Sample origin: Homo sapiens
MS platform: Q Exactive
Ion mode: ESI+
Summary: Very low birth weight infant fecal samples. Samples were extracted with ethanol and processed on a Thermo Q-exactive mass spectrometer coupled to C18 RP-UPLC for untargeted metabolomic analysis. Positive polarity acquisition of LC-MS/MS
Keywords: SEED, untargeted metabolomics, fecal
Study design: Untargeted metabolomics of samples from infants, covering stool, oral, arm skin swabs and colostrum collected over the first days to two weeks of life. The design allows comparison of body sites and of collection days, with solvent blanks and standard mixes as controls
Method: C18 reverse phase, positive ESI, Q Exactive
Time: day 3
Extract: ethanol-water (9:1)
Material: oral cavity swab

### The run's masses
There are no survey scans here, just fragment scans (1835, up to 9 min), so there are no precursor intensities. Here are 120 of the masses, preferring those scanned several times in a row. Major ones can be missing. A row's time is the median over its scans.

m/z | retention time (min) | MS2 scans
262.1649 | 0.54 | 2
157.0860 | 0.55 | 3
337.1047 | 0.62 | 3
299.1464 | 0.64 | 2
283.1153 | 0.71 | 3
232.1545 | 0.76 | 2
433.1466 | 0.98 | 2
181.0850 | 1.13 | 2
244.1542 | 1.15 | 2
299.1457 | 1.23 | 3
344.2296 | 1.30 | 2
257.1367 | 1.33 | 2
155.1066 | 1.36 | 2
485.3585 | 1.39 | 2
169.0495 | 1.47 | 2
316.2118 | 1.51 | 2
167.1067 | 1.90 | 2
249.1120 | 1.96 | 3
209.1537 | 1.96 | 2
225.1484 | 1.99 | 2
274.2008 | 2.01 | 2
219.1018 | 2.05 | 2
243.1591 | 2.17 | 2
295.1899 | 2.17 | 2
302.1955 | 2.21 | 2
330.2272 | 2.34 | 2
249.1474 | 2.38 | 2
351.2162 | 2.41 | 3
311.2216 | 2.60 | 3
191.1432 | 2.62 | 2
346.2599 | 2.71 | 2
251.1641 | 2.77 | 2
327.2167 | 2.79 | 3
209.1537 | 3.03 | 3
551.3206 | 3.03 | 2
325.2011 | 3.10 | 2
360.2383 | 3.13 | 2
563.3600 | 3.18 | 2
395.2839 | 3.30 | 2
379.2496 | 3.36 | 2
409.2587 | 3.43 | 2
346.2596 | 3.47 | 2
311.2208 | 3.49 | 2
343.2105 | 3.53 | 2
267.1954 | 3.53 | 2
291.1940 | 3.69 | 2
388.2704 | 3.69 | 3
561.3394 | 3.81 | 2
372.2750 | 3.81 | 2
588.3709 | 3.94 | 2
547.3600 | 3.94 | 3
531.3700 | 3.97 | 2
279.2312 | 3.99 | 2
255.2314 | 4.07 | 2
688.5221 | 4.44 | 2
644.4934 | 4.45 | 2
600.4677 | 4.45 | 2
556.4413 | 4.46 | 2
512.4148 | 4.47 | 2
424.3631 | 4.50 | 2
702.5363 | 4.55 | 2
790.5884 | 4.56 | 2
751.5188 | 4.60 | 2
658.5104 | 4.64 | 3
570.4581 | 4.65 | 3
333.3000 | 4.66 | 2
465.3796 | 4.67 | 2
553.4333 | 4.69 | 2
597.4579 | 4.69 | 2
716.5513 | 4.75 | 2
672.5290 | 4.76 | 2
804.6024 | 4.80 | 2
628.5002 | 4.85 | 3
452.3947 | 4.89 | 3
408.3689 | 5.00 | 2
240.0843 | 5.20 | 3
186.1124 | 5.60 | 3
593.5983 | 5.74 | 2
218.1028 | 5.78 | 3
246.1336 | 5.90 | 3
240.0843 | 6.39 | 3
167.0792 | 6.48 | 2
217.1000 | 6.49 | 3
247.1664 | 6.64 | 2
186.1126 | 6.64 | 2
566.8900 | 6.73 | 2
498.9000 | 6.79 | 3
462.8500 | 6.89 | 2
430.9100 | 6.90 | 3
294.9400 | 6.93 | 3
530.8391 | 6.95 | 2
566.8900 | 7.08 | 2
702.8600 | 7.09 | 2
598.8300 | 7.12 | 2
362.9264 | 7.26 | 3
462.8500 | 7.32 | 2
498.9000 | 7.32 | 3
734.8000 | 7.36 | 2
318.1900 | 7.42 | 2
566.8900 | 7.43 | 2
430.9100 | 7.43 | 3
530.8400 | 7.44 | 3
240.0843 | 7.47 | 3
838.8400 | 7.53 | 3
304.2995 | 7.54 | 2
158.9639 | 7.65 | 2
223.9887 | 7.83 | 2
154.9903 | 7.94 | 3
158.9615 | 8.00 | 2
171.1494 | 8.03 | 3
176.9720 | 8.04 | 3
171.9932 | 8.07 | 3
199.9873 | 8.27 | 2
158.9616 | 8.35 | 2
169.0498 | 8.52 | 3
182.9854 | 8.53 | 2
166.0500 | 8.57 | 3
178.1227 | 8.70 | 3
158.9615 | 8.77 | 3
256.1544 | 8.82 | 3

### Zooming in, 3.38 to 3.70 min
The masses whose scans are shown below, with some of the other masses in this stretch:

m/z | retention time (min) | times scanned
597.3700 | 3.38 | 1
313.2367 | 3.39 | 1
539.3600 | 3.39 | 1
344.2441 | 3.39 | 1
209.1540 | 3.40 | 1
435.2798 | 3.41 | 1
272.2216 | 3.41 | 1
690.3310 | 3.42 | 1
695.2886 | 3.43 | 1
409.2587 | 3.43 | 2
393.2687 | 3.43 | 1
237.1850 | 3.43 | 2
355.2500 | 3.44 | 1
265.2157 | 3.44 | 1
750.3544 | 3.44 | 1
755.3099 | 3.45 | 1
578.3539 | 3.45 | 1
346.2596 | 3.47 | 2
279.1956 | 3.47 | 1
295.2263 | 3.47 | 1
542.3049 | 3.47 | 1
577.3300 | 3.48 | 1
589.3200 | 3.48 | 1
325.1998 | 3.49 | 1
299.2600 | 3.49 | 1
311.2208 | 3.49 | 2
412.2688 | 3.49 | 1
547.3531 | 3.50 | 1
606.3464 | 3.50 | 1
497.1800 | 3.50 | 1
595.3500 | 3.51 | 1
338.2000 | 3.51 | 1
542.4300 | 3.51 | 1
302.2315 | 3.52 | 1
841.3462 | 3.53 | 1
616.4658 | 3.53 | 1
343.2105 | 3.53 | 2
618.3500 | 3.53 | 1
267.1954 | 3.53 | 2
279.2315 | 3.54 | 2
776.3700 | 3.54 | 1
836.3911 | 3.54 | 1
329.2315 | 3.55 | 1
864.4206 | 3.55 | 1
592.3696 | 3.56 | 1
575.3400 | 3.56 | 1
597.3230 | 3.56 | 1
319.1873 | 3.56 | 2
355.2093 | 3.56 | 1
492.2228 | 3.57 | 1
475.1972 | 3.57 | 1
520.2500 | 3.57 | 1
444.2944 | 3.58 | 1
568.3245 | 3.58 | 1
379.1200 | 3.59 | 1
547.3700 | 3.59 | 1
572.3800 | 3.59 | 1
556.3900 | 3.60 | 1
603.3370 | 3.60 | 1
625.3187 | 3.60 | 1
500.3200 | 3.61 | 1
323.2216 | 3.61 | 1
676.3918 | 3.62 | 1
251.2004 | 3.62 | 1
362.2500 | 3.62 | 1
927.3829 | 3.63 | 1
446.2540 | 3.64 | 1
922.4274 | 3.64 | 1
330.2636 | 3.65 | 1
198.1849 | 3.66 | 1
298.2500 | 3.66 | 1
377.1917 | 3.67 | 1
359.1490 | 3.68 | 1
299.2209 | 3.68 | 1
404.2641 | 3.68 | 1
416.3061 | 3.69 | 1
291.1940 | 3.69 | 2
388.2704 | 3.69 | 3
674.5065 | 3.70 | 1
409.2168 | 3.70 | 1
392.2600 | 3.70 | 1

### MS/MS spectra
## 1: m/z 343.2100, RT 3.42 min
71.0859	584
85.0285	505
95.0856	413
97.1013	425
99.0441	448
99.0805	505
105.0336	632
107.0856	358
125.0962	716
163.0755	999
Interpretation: Ion formula probably C18H31O6+. A better scan would help confirm this. Estimated probability 0.86.
Annotated peaks: 71.0859 = C5H11+; 85.0285 = C4H5O2+; 95.0856 = C7H11+; 97.1013 = C7H13+; 99.0441 = C5H7O2+; 99.0805 = C6H11O+; 105.0336 = C7H5O+; 107.0856 = C8H11+; 125.0962 = C8H13O+; 163.0755 = C10H11O2+

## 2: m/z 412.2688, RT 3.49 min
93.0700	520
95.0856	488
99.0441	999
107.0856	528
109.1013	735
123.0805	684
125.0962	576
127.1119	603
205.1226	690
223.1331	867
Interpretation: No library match. Formula candidates: C22H38NO6+, score 0.50. Small ions: 109.1013 C8H13+, 107.0856 C8H11+, 95.0856 C7H11+, 93.0700 C7H9+.

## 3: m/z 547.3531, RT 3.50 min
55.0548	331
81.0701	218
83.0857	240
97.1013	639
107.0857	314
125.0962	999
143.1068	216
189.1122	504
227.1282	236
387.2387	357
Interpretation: Ion formula probably C28H51O10+. Another ion of the same compound would help confirm this. Estimated probability 0.68.
Annotated peaks: 55.0548 = C4H7+; 81.0701 = C6H9+; 83.0857 = C6H11+; 97.1013 = C7H13+; 107.0857 = C8H11+; 125.0962 = C8H13O+; 143.1068 = C8H15O2+; 189.1122 = C9H17O4+; 227.1282 = C12H19O4+; 387.2387 = C20H35O7+ (loss of C8H16O3)

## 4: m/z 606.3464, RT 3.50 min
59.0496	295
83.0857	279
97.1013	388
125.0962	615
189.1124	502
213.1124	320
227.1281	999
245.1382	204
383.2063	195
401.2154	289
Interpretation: Ion formula probably C29H52NO12+.
Annotated peaks: 59.0496 = C3H7O+; 83.0857 = C6H11+; 97.1013 = C7H13+; 125.0962 = C8H13O+; 189.1124 = C9H17O4+; 213.1124 = C11H17O4+; 227.1281 = C12H19O4+; 245.1382 = C12H21O5+; 383.2063 = C20H31O7+; 401.2154 = C20H33O8+

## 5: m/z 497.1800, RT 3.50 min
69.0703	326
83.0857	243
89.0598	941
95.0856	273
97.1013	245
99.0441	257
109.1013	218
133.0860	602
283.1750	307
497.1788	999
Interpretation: Ion C25H30NaO9+, likely [M+Na]+ of C25H30O9; structure open. A better scan would help confirm this. Estimated probability 0.77.
Annotated peaks: 69.0703 = C5H9+; 83.0857 = C6H11+; 89.0598 = C4H9O2+; 95.0856 = C7H11+; 97.1013 = C7H13+; 99.0441 = C5H7O2+; 109.1013 = C8H13+; 133.0860 = C6H13O3+; 497.1788 = C25H30NaO9+ (precursor)

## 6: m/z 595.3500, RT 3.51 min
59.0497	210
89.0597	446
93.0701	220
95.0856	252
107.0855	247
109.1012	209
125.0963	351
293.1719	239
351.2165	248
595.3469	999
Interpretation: Ion formula probably C32H51O10+. A better scan would help confirm this. Estimated probability 0.65.
Annotated peaks: 59.0497 = C3H7O+; 89.0597 = C4H9O2+; 93.0701 = C7H9+; 95.0856 = C7H11+; 107.0855 = C8H11+; 109.1012 = C8H13+; 125.0963 = C8H13O+; 351.2165 = C20H31O5+; 595.3469 = C32H51O10+ (precursor)

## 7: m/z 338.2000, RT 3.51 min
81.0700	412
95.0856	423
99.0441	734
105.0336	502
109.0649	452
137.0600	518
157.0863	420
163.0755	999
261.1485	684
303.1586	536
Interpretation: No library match. No formula scored well. Small ions: 95.0856 C7H11+, 81.0700 C6H9+.

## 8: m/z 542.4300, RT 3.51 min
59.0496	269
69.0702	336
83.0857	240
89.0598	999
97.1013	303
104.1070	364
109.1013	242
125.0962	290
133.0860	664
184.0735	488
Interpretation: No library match. No formula scored well. Small ions: 109.1013 C8H13+, 104.1070 C5H14NO+, 97.1013 C7H13+, 89.0598 C4H9O2+, 83.0857 C6H11+, 69.0702 C5H9+, 59.0496 C3H7O+.

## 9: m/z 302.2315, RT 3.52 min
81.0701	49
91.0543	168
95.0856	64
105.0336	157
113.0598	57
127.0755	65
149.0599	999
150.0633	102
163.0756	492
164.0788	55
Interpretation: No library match. Formula candidates: C16H32NO4+, score 0.45. Small ions: 95.0856 C7H11+, 91.0543 C7H7+.

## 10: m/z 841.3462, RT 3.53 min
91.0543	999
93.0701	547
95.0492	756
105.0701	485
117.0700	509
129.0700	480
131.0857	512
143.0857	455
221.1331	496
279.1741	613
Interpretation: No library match. No formula scored well. Small ions: 143.0857 C11H11+, 131.0857 C10H11+, 129.0700 C10H9+, 117.0700 C9H9+, 105.0701 C8H9+, 93.0701 C7H9+, 91.0543 C7H7+.

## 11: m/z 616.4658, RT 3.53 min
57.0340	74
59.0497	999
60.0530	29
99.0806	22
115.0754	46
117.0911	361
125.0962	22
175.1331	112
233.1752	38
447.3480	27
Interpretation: Likely PPG (10), CC(O)COC(C)COC(C)COC(C)COC(C)COC(C)COC(C)COC(C)COC(C)COC(C)CO (C30H62O11, [M+NH4]+). Estimated probability 0.81. Class: Organooxygen compounds.
Chance of each structure for C30H62O11 [M+NH4]+: PPG (10), CC(O)COC(C)COC(C)COC(C)COC(C)COC(C)COC(C)COC(C)COC(C)COC(C)CO 0.81; CC(O)COC(C)COC(C)COC(C)COC(C)COCC(C)OCC(C)OCC(C)OCC(C)OCC(C)O 0.06; none of these 0.13
Annotated peaks: 57.0340 = C3H5O+; 59.0497 = C3H7O+; 115.0754 = C6H11O2+; 117.0911 = C6H13O2+; 175.1331 = C9H19O3+

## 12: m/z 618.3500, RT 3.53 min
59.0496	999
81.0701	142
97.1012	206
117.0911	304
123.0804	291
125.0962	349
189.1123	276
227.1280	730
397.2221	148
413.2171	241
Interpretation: Ion formula probably C30H52NO12+. Another ion of the same compound would help confirm this. Estimated probability 0.87.
Annotated peaks: 59.0496 = C3H7O+; 81.0701 = C6H9+; 97.1012 = C7H13+; 117.0911 = C6H13O2+; 125.0962 = C8H13O+; 189.1123 = C9H17O4+; 227.1280 = C12H19O4+; 397.2221 = C21H33O7+; 413.2171 = C21H33O8+

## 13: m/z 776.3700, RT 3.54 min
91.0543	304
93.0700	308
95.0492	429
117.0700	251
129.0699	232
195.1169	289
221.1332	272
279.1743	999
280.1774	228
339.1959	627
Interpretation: Ion C36H58NO17+, likely [M+NH4]+ of C36H54O17; structure open. Estimated probability 0.85.
Annotated peaks: 91.0543 = C7H7+; 93.0700 = C7H9+; 95.0492 = C6H7O+; 117.0700 = C9H9+; 129.0699 = C10H9+; 195.1169 = C15H15+; 221.1332 = C17H17+; 279.1743 = C20H23O+; 339.1959 = C22H27O3+

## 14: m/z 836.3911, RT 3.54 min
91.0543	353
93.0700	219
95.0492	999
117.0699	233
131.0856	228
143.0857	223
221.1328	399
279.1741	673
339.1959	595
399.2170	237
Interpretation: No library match. No formula scored well. Small ions: 143.0857 C11H11+, 131.0856 C10H11+, 117.0699 C9H9+, 93.0700 C7H9+, 91.0543 C7H7+.

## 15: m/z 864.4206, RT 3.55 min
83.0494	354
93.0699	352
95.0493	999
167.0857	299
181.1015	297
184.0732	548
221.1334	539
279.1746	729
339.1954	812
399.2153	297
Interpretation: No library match. No formula scored well. Small ions: 93.0699 C7H9+.

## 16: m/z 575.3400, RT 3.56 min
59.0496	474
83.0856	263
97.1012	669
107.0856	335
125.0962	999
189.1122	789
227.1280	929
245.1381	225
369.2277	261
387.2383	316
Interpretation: Ion formula probably C29H51O11+.
Annotated peaks: 59.0496 = C3H7O+; 83.0856 = C6H11+; 97.1012 = C7H13+; 107.0856 = C8H11+; 125.0962 = C8H13O+; 189.1122 = C9H17O4+; 227.1280 = C12H19O4+; 245.1381 = C12H21O5+; 369.2277 = C20H33O6+; 387.2383 = C20H35O7+ (loss of C9H16O4)

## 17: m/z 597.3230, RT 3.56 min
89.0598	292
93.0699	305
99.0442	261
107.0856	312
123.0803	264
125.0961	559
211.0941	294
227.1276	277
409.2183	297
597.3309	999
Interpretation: Ion formula probably C29H50NaO11+.
Annotated peaks: 89.0598 = C4H9O2+; 93.0699 = C7H9+; 99.0442 = C5H7O2+; 107.0856 = C8H11+; 125.0961 = C8H13O+; 211.0941 = C9H16NaO4+; 409.2183 = C20H34NaO7+ (loss of C9H16O4); 597.3309 = C29H50NaO11+ (precursor)

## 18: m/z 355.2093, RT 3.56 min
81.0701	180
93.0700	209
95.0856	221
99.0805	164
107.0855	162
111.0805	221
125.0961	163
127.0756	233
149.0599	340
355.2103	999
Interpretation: Ion formula probably C19H31O6+. Another ion of the same compound would help confirm this. Estimated probability 0.76.
Annotated peaks: 81.0701 = C6H9+; 93.0700 = C7H9+; 95.0856 = C7H11+; 99.0805 = C6H11O+; 107.0855 = C8H11+; 111.0805 = C7H11O+; 125.0961 = C8H13O+; 127.0756 = C7H11O2+; 149.0599 = C9H9O2+; 355.2103 = C19H31O6+ (precursor)

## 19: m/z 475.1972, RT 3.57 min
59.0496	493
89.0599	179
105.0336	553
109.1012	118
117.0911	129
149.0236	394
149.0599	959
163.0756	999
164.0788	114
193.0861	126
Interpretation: Elutes with scan 5, and together they fit one molecule, C25H30O9, as [M+Na]+ there and [M+H]+ here. Tentatively O=C(OCCOCCOCCOCCOCCOC(=O)c1ccccc1)C(=O)c1ccccc1 or a related isomer (C25H30O9, [M+H]+). Estimated probability 0.50.
Chance of each structure for C25H30O9 [M+H]+: O=C(OCCOCCOCCOCCOCCOC(=O)c1ccccc1)C(=O)c1ccccc1 0.16; none of these 0.84
Annotated peaks: 59.0496 = C3H7O+; 89.0599 = C4H9O2+; 105.0336 = C7H5O+; 109.1012 = C8H13+; 117.0911 = C6H13O2+; 149.0236 = C8H5O3+; 149.0599 = C9H9O2+; 163.0756 = C10H11O2+; 193.0861 = C11H13O3+

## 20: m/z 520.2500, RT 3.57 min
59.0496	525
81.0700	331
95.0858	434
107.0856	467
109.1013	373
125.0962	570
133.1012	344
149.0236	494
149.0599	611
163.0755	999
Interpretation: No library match. No formula scored well. Small ions: 133.1012 C10H13+, 109.1013 C8H13+, 107.0856 C8H11+, 95.0858 C7H11+, 81.0700 C6H9+, 59.0496 C3H7O+.

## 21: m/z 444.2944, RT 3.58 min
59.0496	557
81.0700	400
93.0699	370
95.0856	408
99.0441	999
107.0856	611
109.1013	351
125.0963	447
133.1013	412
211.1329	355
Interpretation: Ion C23H42NO7+, likely [M+NH4]+ of C23H38O7; structure open. A better scan would help confirm this. Estimated probability 0.88.
Annotated peaks: 59.0496 = C3H7O+; 81.0700 = C6H9+; 93.0699 = C7H9+; 95.0856 = C7H11+; 99.0441 = C5H7O2+; 107.0856 = C8H11+; 109.1013 = C8H13+; 125.0963 = C8H13O+; 133.1013 = C10H13+; 211.1329 = C12H19O3+

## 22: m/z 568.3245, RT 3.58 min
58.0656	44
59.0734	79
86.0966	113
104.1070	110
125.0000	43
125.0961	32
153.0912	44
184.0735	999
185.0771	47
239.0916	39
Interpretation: A weak lead: PC 18:1;O2, C26H50NO10P, [M+H]+. Estimated probability 0.64.
Annotated peaks: 58.0656 = C3H8N+; 86.0966 = C5H12N+; 104.1070 = C5H14NO+; 125.0000 = C2H6O4P+; 153.0912 = C9H13O2+; 184.0735 = C5H15NO4P+

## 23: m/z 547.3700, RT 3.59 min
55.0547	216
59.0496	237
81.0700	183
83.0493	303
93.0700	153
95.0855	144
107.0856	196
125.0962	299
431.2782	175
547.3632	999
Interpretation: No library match. No formula scored well. Small ions: 107.0856 C8H11+, 95.0855 C7H11+, 93.0700 C7H9+, 81.0700 C6H9+, 59.0496 C3H7O+, 55.0547 C4H7+.

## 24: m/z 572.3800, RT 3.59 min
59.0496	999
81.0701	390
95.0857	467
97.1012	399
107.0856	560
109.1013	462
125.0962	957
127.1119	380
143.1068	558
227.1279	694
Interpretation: Ion C30H54NO9+, likely [M+NH4]+ of C30H50O9; structure open. A better scan would help confirm this. Estimated probability 0.76.
Annotated peaks: 59.0496 = C3H7O+; 81.0701 = C6H9+; 95.0857 = C7H11+; 97.1012 = C7H13+; 107.0856 = C8H11+; 109.1013 = C8H13+; 125.0962 = C8H13O+; 127.1119 = C8H15O+; 143.1068 = C8H15O2+; 227.1279 = C12H19O4+

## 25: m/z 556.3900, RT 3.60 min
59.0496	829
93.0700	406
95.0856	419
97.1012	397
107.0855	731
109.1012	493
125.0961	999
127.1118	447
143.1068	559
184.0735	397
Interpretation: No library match. No formula scored well. Small ions: 109.1012 C8H13+, 107.0855 C8H11+, 97.1012 C7H13+, 95.0856 C7H11+, 93.0700 C7H9+, 59.0496 C3H7O+.

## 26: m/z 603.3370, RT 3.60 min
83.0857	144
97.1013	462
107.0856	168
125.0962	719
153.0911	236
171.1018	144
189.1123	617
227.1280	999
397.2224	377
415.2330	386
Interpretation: Ion formula probably C30H51O12+.
Annotated peaks: 83.0857 = C6H11+; 97.1013 = C7H13+; 107.0856 = C8H11+; 125.0962 = C8H13O+; 153.0911 = C9H13O2+; 171.1018 = C9H15O3+; 189.1123 = C9H17O4+; 227.1280 = C12H19O4+; 397.2224 = C21H33O7+; 415.2330 = C21H35O8+ (loss of C9H16O4)

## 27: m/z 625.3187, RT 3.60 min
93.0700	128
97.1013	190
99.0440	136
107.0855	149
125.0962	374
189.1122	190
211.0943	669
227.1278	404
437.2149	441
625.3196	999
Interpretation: Ion formula probably C30H50NaO12+.
Annotated peaks: 93.0700 = C7H9+; 97.1013 = C7H13+; 99.0440 = C5H7O2+; 107.0855 = C8H11+; 125.0962 = C8H13O+; 189.1122 = C9H17O4+; 211.0943 = C9H16NaO4+; 227.1278 = C12H19O4+; 625.3196 = C30H50NaO12+ (precursor)

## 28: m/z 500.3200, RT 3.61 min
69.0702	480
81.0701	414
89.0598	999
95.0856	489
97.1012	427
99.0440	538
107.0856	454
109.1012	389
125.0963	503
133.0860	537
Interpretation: Ion C26H46NO8+, likely [M+NH4]+ of C26H42O8; structure open. A better scan would help confirm this. Estimated probability 0.89.
Annotated peaks: 69.0702 = C5H9+; 81.0701 = C6H9+; 89.0598 = C4H9O2+; 95.0856 = C7H11+; 97.1012 = C7H13+; 99.0440 = C5H7O2+; 107.0856 = C8H11+; 109.1012 = C8H13+; 125.0963 = C8H13O+; 133.0860 = C6H13O3+

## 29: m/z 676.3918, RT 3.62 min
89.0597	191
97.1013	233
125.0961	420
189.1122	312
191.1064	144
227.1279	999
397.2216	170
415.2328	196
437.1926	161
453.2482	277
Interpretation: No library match. Formula candidates: C33H58NO13+, score 0.13. Small ions: 97.1013 C7H13+, 89.0597 C4H9O2+.

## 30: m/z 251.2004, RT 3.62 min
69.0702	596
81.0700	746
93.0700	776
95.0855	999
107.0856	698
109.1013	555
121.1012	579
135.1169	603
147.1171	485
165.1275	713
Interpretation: The ion is C16H27O2+. Estimated probability 1.00. Class: Fatty Acyls.
Annotated peaks: 69.0702 = C5H9+ (loss of C11H18O2); 81.0700 = C6H9+ (loss of C10H18O2); 93.0700 = C7H9+ (loss of C9H18O2); 95.0855 = C7H11+ (loss of C9H16O2); 107.0856 = C8H11+ (loss of C8H16O2); 109.1013 = C8H13+ (loss of C8H14O2); 121.1012 = C9H13+ (loss of C7H14O2); 135.1169 = C10H15+ (loss of C6H12O2); 147.1171 = C11H15+ (loss of C5H12O2); 165.1275 = C11H17O+ (loss of C5H10O)

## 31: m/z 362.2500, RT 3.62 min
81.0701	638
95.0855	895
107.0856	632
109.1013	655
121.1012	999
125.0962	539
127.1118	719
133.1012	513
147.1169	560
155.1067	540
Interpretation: Ion C18H36NO6+, likely [M+NH4]+ of C18H32O6; structure open. A better scan would help confirm this. Estimated probability 0.85.
Annotated peaks: 81.0701 = C6H9+; 95.0855 = C7H11+; 107.0856 = C8H11+; 109.1013 = C8H13+; 121.1012 = C9H13+; 125.0962 = C8H13O+; 127.1118 = C8H15O+; 133.1012 = C10H13+; 147.1169 = C11H15+; 155.1067 = C9H15O2+

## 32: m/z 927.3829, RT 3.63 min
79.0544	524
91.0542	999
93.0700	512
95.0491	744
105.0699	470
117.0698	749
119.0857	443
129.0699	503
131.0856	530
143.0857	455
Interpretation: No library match. No formula scored well. Small ions: 143.0857 C11H11+, 131.0856 C10H11+, 129.0699 C10H9+, 119.0857 C9H11+, 117.0698 C9H9+, 105.0699 C8H9+, 93.0700 C7H9+, 91.0542 C7H7+, 79.0544 C6H7+.

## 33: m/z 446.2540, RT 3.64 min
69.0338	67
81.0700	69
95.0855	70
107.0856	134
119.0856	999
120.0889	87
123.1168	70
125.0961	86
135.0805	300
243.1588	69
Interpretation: Ion C25H36NO6+, likely [M+NH4]+ of C25H32O6; structure open. A better scan would help confirm this. Estimated probability 0.83.
Chance of each structure for C25H32O6 [M+NH4]+: Cc1ccc(C2OC(C(O)CO)C3OC(c4ccc(C)c(C)c4)OC(C)C3O2)cc1C 0.12; Cc1ccc(C2OC3COC(c4ccc(C(C)C)cc4)OC3C(C(O)CO)O2)cc1C 0.08; Cc1ccc(C2OCC3OC(c4ccc(C(C)C)cc4)OC(C(O)CO)C3O2)cc1C 0.05; none of these 0.75
Annotated peaks: 69.0338 = C4H5O+; 81.0700 = C6H9+; 95.0855 = C7H11+; 107.0856 = C8H11+; 119.0856 = C9H11+; 123.1168 = C9H15+; 125.0961 = C8H13O+; 135.0805 = C9H11O+; 243.1588 = C13H23O4+

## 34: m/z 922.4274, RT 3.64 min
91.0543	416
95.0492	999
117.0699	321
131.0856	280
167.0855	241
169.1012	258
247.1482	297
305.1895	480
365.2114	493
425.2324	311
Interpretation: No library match. No formula scored well. Small ions: 131.0856 C10H11+, 117.0699 C9H9+, 91.0543 C7H7+.

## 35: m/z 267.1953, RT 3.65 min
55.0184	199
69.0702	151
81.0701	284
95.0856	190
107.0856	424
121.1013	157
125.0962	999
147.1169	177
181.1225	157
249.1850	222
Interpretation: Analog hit: FA 18:3;O2 | [M+H-H2O]+ | delta -26.0157 | -C2H2. Ion formula C16H27O3+. The link is tentative.
Annotated peaks: 55.0184 = C3H3O+; 69.0702 = C5H9+ (loss of C11H18O3); 81.0701 = C6H9+ (loss of C10H18O3); 95.0856 = C7H11+ (loss of C9H16O3); 107.0856 = C8H11+ (loss of C8H16O3); 121.1013 = C9H13+ (loss of C7H14O3); 125.0962 = C8H13O+ (loss of C8H14O2); 147.1169 = C11H15+ (loss of C5H12O3); 249.1850 = C16H25O2+ (loss of H2O)

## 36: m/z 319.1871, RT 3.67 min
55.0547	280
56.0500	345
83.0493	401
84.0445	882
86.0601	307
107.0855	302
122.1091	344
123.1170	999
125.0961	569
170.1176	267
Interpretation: Ion formula probably C19H27O4+. A better scan would help confirm this. Estimated probability 0.67.
Annotated peaks: 55.0547 = C4H7+; 83.0493 = C5H7O+; 107.0855 = C8H11+; 123.1170 = C9H15+ (loss of C10H12O4); 125.0961 = C8H13O+ (loss of C11H14O3)

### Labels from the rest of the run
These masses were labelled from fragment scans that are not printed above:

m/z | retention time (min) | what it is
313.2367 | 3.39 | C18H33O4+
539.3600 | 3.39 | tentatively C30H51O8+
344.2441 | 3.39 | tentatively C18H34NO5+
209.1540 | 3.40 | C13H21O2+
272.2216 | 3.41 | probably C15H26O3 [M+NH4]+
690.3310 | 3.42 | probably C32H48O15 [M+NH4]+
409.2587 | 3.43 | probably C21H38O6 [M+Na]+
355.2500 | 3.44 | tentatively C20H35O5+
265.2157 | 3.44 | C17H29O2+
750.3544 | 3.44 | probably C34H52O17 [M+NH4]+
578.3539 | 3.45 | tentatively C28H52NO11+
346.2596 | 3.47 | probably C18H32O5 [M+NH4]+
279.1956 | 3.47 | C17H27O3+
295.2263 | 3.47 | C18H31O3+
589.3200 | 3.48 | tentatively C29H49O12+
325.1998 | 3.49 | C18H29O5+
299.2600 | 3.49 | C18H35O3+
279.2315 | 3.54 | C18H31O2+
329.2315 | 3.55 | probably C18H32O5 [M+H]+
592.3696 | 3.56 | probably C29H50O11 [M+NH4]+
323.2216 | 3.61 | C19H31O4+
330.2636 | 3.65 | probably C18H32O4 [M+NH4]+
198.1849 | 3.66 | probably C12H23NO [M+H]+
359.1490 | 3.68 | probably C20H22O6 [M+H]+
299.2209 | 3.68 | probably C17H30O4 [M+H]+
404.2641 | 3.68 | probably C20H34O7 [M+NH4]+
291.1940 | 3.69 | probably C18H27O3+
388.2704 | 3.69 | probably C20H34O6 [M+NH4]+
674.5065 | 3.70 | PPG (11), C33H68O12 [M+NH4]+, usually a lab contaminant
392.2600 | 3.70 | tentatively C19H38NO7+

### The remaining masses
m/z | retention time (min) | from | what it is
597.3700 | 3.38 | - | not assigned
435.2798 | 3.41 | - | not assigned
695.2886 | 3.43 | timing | probably [M+Na]+ of the molecule that gives 690.3310 (C32H48O15)
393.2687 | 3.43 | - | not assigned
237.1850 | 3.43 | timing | probably [M+H-H2O]+ of the molecule that gives 272.2216 (C15H26O3)
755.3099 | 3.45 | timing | probably [M+Na]+ of the molecule that gives 750.3544 (C34H52O17)
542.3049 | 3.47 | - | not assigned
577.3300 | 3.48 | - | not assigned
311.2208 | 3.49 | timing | probably [M+H-H2O]+ of the molecule that gives 329.2315 (C18H32O5)
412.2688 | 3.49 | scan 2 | not assigned
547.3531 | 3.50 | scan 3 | tentatively C28H51O10+
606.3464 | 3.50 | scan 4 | tentatively C29H52NO12+
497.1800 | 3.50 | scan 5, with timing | probably [M+Na]+ of the molecule that gives 475.1972 (C25H30O9), usually a lab contaminant
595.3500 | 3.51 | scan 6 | tentatively C32H51O10+
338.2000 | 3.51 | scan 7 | not assigned
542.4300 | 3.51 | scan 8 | not assigned
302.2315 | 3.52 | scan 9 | not assigned
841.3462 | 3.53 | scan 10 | not assigned
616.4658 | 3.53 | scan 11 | likely PPG (10), C30H62O11 [M+NH4]+, usually a lab contaminant
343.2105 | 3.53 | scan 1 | tentatively C18H31O6+
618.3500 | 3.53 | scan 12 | tentatively C30H52NO12+
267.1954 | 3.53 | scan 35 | C16H27O3+
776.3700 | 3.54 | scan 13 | probably C36H54O17 [M+NH4]+
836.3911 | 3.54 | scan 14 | not assigned
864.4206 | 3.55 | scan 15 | not assigned
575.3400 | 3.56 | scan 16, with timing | probably [M+H]+ of the molecule that gives 592.3696 (C29H50O11)
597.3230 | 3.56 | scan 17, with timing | probably [M+Na]+ of the molecule that gives 592.3696 (C29H50O11)
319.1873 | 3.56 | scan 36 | tentatively C19H27O4+
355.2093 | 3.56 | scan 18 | tentatively C19H31O6+
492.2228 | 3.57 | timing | probably [M+NH4]+ of the molecule that gives 475.1972 (C25H30O9), usually a lab contaminant
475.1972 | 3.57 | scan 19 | tentatively O=C(OCCOCCOCCOCCOCCOC(=O)c1ccccc1)C(=O)c1ccccc1 or an isomer, C25H30O9 [M+H]+, usually a lab contaminant
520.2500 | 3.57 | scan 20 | not assigned
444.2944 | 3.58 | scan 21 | probably C23H38O7 [M+NH4]+
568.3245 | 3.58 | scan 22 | tentatively PC 18:1;O2, C26H50NO10P [M+H]+
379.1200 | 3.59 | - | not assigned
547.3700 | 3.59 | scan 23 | not assigned
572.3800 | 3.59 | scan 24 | probably C30H50O9 [M+NH4]+
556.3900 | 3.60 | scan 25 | not assigned
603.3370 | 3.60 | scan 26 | tentatively C30H51O12+
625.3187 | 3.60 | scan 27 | tentatively C30H50NaO12+
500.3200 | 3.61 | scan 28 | probably C26H42O8 [M+NH4]+
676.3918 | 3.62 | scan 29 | not assigned
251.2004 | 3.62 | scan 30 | C16H27O2+
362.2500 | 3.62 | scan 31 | probably C18H32O6 [M+NH4]+
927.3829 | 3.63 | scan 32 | not assigned
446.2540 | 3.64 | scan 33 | probably C25H32O6 [M+NH4]+
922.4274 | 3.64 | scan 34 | not assigned
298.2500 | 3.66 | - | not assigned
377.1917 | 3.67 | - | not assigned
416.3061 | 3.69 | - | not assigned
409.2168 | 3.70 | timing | probably [M+Na]+ of the molecule that gives 404.2641 (C20H34O7)

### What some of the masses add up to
- At 3.41 min, 2 masses probably come from one molecule, C15H26O3: 272.2216 [M+NH4]+ and 237.1850 [M+H-H2O]+.
- At 3.42 min, 2 masses probably come from one molecule, C32H48O15: 690.3310 [M+NH4]+ and 695.2886 [M+Na]+.
- At 3.44 min, 2 masses probably come from one molecule, C34H52O17: 750.3544 [M+NH4]+ and 755.3099 [M+Na]+.
- At 3.55 min, 2 masses probably come from one molecule, C18H32O5: 329.2315 [M+H]+ and 311.2208 [M+H-H2O]+.
- At 3.56 min, 3 masses probably come from one molecule, C29H50O11: 592.3696 [M+NH4]+, 575.3400 [M+H]+ and 597.3230 [M+Na]+.
- At 3.57 min, 3 masses probably come from one molecule, tentatively O=C(OCCOCCOCCOCCOCCOC(=O)c1ccccc1)C(=O)c1ccccc1 or an isomer (C25H30O9), usually a lab contaminant: 475.1972 [M+H]+, 497.1800 [M+Na]+ and 492.2228 [M+NH4]+.
- At 3.68 min, 2 masses probably come from one molecule, C20H34O7: 404.2641 [M+NH4]+ and 409.2168 [M+Na]+.